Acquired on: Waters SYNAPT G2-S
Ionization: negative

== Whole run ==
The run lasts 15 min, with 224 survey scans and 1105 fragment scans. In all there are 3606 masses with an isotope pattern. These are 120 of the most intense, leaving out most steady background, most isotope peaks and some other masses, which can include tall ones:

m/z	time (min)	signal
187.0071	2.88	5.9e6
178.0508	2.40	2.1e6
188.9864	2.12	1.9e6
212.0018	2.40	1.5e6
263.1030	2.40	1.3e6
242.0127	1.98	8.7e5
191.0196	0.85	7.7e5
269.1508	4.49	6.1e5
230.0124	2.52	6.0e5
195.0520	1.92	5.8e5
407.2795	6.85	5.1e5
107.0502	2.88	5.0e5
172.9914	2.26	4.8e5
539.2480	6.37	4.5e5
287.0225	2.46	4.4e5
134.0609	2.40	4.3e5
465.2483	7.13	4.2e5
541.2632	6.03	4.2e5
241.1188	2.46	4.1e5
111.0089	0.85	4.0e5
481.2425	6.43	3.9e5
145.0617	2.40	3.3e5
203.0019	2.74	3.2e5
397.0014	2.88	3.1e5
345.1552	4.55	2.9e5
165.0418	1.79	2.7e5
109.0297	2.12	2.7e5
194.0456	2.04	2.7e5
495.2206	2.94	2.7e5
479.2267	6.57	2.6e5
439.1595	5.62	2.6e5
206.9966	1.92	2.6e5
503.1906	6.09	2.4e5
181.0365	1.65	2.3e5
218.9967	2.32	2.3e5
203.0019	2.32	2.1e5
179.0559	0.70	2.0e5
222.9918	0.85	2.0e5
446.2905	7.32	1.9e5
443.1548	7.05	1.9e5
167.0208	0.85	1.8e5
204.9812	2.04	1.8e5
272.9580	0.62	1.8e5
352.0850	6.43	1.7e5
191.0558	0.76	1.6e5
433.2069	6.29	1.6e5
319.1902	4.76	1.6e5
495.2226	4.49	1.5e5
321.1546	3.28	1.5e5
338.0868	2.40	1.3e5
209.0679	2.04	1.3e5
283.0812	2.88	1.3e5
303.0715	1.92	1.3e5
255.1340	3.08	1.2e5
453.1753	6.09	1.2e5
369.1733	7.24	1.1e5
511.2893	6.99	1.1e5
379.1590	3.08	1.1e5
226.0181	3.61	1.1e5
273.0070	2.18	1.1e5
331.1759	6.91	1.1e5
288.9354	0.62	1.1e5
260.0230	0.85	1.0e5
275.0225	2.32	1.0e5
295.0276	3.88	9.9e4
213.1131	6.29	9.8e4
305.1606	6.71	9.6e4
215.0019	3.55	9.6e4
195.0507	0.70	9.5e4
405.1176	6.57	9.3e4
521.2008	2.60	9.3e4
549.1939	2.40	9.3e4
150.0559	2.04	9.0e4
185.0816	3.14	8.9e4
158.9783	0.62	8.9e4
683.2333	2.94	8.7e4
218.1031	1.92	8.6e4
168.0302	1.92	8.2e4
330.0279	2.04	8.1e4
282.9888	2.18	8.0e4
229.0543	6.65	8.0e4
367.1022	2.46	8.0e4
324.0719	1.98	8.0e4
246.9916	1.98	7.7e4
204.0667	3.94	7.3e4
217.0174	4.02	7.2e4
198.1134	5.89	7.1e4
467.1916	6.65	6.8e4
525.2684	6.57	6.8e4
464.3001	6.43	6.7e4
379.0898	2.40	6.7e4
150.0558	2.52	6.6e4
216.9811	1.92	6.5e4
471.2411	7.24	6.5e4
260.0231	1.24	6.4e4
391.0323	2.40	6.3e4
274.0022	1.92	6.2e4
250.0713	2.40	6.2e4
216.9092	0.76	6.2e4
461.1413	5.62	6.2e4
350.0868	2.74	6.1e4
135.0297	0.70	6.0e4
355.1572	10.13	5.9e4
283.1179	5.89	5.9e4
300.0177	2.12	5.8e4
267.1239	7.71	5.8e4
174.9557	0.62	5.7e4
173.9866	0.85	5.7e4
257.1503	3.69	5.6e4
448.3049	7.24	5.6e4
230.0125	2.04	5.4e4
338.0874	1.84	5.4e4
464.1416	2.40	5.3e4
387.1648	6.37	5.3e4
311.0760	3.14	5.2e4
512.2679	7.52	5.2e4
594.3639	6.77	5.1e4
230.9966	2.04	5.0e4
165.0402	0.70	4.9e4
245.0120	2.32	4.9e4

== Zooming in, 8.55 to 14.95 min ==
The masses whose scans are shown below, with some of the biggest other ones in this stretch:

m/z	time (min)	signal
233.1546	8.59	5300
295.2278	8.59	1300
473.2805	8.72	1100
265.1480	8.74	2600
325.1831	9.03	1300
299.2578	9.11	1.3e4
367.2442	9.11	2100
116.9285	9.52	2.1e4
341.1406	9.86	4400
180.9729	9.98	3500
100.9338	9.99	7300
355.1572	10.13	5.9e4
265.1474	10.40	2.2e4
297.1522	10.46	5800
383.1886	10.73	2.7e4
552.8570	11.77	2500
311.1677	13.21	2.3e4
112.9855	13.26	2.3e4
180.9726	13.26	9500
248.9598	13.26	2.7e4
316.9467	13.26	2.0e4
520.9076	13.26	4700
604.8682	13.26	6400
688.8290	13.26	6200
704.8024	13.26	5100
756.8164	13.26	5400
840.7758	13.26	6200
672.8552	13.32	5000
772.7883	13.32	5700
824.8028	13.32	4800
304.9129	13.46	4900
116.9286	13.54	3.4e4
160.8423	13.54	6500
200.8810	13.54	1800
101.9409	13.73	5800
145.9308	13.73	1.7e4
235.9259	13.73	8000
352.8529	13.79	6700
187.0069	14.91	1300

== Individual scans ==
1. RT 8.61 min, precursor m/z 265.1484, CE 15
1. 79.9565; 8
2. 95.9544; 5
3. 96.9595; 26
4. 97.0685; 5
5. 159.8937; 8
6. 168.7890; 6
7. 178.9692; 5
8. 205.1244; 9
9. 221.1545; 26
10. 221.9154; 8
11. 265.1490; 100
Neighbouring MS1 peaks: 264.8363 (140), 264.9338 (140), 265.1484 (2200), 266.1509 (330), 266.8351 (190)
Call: The ion is C12H25O4S-.

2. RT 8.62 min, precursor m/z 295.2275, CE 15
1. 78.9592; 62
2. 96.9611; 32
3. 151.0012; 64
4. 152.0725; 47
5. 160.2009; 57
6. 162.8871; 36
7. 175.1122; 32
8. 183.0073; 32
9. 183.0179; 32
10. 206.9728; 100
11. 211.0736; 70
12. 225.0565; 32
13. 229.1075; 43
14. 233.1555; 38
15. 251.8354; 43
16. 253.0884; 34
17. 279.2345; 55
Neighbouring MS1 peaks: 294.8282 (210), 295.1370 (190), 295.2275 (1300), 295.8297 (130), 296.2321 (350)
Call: Ion formula probably C18H31O3-. This scan alone may not settle the call. Some main peaks are unassigned, so the spectrum may be mixed. The spectrum may be mixed.

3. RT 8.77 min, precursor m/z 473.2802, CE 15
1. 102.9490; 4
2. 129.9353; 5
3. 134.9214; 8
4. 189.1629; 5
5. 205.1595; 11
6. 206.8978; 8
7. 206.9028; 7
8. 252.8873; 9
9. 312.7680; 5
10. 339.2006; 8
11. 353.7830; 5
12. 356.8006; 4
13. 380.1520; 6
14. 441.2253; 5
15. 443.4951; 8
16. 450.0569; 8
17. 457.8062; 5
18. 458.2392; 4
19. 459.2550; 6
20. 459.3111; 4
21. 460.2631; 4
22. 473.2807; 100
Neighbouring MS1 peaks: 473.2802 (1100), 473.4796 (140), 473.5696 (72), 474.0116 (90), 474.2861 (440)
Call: Ion formula probably C28H42O4P-. This spectrum alone may not be enough to confirm it.

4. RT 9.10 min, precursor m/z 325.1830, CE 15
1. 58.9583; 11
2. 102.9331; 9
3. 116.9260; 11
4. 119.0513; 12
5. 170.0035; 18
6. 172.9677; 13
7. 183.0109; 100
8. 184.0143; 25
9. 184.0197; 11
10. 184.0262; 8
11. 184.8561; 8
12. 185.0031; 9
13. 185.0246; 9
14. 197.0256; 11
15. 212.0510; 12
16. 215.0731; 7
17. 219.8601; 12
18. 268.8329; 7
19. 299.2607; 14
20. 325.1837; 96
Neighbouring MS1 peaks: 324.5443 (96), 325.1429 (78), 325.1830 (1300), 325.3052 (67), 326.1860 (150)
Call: Likely formula C18H30O3S ([M-H]-, ion C18H29O3S-). Class: Benzene and substituted derivatives.

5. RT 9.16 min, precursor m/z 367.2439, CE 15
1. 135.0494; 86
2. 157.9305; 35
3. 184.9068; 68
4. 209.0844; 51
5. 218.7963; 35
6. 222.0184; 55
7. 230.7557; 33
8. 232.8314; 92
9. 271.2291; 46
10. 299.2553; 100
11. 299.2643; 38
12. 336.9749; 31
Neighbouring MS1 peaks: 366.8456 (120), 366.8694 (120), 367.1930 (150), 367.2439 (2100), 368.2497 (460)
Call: Ion formula probably C19H36NaO5-. This ion alone may not settle the call. Some main peaks are unassigned, so the spectrum may be mixed.

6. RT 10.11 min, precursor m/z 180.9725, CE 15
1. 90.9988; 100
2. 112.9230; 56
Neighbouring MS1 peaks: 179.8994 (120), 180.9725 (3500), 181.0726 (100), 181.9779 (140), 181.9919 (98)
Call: Ion formula probably C3HF3NaO4-. This ion alone may not settle the call.

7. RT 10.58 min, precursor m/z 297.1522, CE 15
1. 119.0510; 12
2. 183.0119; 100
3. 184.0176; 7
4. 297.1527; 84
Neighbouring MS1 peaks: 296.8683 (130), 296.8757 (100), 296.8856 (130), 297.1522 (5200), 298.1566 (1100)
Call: Likely formula C16H26O3S ([M-H]-, ion C16H25O3S-). Class: Benzene and substituted derivatives.
Ranked candidates for C16H26O3S [M-H]-:
- 4-decan-3-ylbenzenesulfonic acid, CCCCCCCC(CC)c1ccc(S(=O)(=O)O)cc1 0.18
- 4-decan-2-ylbenzenesulfonic acid, CCCCCCCCC(C)c1ccc(S(=O)(=O)O)cc1 0.07
- 4-decylbenzenesulfonic acid, CCCCCCCCCCc1ccc(S(=O)(=O)O)cc1 0.05
- 4-decan-5-ylbenzenesulfonic acid, CCCCCC(CCCC)c1ccc(S(=O)(=O)O)cc1 0.04
- C10-LAS, CCCCCCC(CCC)c1ccc(S(=O)(=O)O)cc1 0.04
- other 0.62

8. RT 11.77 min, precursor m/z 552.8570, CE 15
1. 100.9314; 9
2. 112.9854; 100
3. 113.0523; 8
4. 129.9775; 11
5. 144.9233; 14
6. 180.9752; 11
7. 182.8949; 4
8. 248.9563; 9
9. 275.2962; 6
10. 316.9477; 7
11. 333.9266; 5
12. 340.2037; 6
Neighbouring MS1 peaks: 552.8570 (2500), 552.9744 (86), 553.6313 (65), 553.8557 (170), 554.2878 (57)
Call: Reads as inorganic or metal-containing ion.

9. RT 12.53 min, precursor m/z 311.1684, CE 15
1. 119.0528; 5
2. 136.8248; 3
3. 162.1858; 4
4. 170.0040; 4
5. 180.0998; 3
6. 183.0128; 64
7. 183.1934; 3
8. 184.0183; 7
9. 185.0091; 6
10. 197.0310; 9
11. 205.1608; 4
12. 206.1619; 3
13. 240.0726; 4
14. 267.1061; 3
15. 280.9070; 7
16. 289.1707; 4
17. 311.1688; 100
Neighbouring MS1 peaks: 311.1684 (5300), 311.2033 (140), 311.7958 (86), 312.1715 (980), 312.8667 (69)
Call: Likely formula C17H28O3S ([M-H]-, ion C17H27O3S-).
Ranked candidates for C17H28O3S [M-H]-:
- 4-undecylbenzenesulfonic acid, CCCCCCCCCCCc1ccc(S(=O)(=O)O)cc1 0.31
- 4-undecan-3-ylbenzenesulfonic acid, CCCCCCCCC(CC)c1ccc(S(=O)(=O)O)cc1 0.05
- other 0.64

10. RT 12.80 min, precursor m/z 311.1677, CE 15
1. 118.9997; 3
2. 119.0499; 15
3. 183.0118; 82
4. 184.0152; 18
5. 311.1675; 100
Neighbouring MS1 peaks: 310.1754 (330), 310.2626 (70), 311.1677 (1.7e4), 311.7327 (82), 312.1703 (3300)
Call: Likely formula C17H28O3S ([M-H]-, ion C17H27O3S-).
Ranked candidates for C17H28O3S [M-H]-:
- 4-undecan-3-ylbenzenesulfonic acid, CCCCCCCCC(CC)c1ccc(S(=O)(=O)O)cc1 0.13
- 4-undecan-6-ylbenzenesulfonic acid, CCCCCC(CCCCC)c1ccc(S(=O)(=O)O)cc1 0.11
- C11-LAS, CCCCCCC(CCCC)c1ccc(S(=O)(=O)O)cc1 0.07
- 4-undecan-2-ylbenzenesulfonic acid, CCCCCCCCCC(C)c1ccc(S(=O)(=O)O)cc1 0.07
- other 0.62

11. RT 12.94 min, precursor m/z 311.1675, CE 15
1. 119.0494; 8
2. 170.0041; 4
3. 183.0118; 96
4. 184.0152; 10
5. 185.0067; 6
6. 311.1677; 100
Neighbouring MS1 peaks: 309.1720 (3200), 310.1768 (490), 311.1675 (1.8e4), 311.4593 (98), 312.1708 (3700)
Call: Likely formula C17H28O3S ([M-H]-, ion C17H27O3S-).
Ranked candidates for C17H28O3S [M-H]-:
- 4-undecan-3-ylbenzenesulfonic acid, CCCCCCCCC(CC)c1ccc(S(=O)(=O)O)cc1 0.13
- 4-undecan-6-ylbenzenesulfonic acid, CCCCCC(CCCCC)c1ccc(S(=O)(=O)O)cc1 0.11
- C11-LAS, CCCCCCC(CCCC)c1ccc(S(=O)(=O)O)cc1 0.07
- 4-undecan-2-ylbenzenesulfonic acid, CCCCCCCCCC(C)c1ccc(S(=O)(=O)O)cc1 0.07
- other 0.62

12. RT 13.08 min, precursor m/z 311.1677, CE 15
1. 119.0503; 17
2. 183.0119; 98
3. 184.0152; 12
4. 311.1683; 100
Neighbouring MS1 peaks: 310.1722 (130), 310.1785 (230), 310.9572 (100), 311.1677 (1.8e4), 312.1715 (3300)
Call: Likely formula C17H28O3S ([M-H]-, ion C17H27O3S-).
Ranked candidates for C17H28O3S [M-H]-:
- 4-undecan-3-ylbenzenesulfonic acid, CCCCCCCCC(CC)c1ccc(S(=O)(=O)O)cc1 0.13
- 4-undecan-6-ylbenzenesulfonic acid, CCCCCC(CCCCC)c1ccc(S(=O)(=O)O)cc1 0.11
- C11-LAS, CCCCCCC(CCCC)c1ccc(S(=O)(=O)O)cc1 0.07
- 4-undecan-2-ylbenzenesulfonic acid, CCCCCCCCCC(C)c1ccc(S(=O)(=O)O)cc1 0.07
- other 0.62

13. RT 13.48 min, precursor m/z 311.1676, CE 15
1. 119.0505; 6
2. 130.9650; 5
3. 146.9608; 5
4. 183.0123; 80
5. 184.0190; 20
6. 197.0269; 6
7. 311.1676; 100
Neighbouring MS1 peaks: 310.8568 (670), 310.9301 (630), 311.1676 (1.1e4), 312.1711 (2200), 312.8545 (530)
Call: Likely formula C17H28O3S ([M-H]-, ion C17H27O3S-).
Ranked candidates for C17H28O3S [M-H]-:
- 4-undecylbenzenesulfonic acid, CCCCCCCCCCCc1ccc(S(=O)(=O)O)cc1 0.37
- 4-undecan-3-ylbenzenesulfonic acid, CCCCCCCCC(CC)c1ccc(S(=O)(=O)O)cc1 0.07
- other 0.56

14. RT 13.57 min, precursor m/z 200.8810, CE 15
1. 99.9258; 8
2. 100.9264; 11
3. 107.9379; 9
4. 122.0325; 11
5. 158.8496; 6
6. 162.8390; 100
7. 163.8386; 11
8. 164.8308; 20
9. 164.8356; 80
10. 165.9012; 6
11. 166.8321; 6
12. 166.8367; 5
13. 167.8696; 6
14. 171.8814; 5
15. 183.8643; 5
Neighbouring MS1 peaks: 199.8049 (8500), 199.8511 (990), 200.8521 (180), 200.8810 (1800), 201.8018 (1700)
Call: Reads as inorganic or metal-containing ion. This scan alone may not settle the call.

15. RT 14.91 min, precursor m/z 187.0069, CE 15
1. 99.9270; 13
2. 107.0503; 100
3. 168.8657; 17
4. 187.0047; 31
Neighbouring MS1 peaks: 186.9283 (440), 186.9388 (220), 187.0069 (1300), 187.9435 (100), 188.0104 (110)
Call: Likely formula C7H8O4S ([M-H]-, ion C7H7O4S-).
Ranked candidates for C7H8O4S [M-H]-:
- p-Cresol sulfate, Cc1ccc(OS(=O)(=O)O)cc1 0.34
- o-cresol sulfate, Cc1ccccc1OS(=O)(=O)O 0.04
- other 0.62

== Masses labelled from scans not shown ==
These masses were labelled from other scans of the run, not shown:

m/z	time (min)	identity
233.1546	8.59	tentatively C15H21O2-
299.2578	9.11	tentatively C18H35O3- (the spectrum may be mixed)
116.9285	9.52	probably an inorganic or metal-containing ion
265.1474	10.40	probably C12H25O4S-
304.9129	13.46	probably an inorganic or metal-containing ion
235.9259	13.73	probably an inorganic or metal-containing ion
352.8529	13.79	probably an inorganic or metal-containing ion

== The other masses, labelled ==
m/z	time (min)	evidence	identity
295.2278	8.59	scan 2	tentatively C18H31O3- (the spectrum may be mixed)
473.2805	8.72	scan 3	tentatively C28H42O4P-
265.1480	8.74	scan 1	probably C12H25O4S-
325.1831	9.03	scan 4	probably C18H30O3S [M-H]-
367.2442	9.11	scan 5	tentatively C19H36NaO5- (the spectrum may be mixed)
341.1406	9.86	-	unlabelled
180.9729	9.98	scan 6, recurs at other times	tentatively C3HF3NaO4- (perhaps background, or a peak's tail)
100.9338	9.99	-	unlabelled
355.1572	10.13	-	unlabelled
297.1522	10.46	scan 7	probably C16H26O3S [M-H]-
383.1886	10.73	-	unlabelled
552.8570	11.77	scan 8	probably an inorganic or metal-containing ion
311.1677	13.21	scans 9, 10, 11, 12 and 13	probably C17H28O3S [M-H]-
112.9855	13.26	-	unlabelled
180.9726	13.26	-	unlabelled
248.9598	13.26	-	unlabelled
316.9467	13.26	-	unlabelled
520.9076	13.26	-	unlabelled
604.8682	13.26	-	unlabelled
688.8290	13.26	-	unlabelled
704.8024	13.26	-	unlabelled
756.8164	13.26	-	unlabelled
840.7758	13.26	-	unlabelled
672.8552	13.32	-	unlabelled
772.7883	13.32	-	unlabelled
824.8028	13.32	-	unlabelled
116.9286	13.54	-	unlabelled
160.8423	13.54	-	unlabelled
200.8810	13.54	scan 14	probably an inorganic or metal-containing ion
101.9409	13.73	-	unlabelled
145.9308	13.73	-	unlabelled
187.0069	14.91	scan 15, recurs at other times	probably C7H8O4S [M-H]- (perhaps background, or a peak's tail)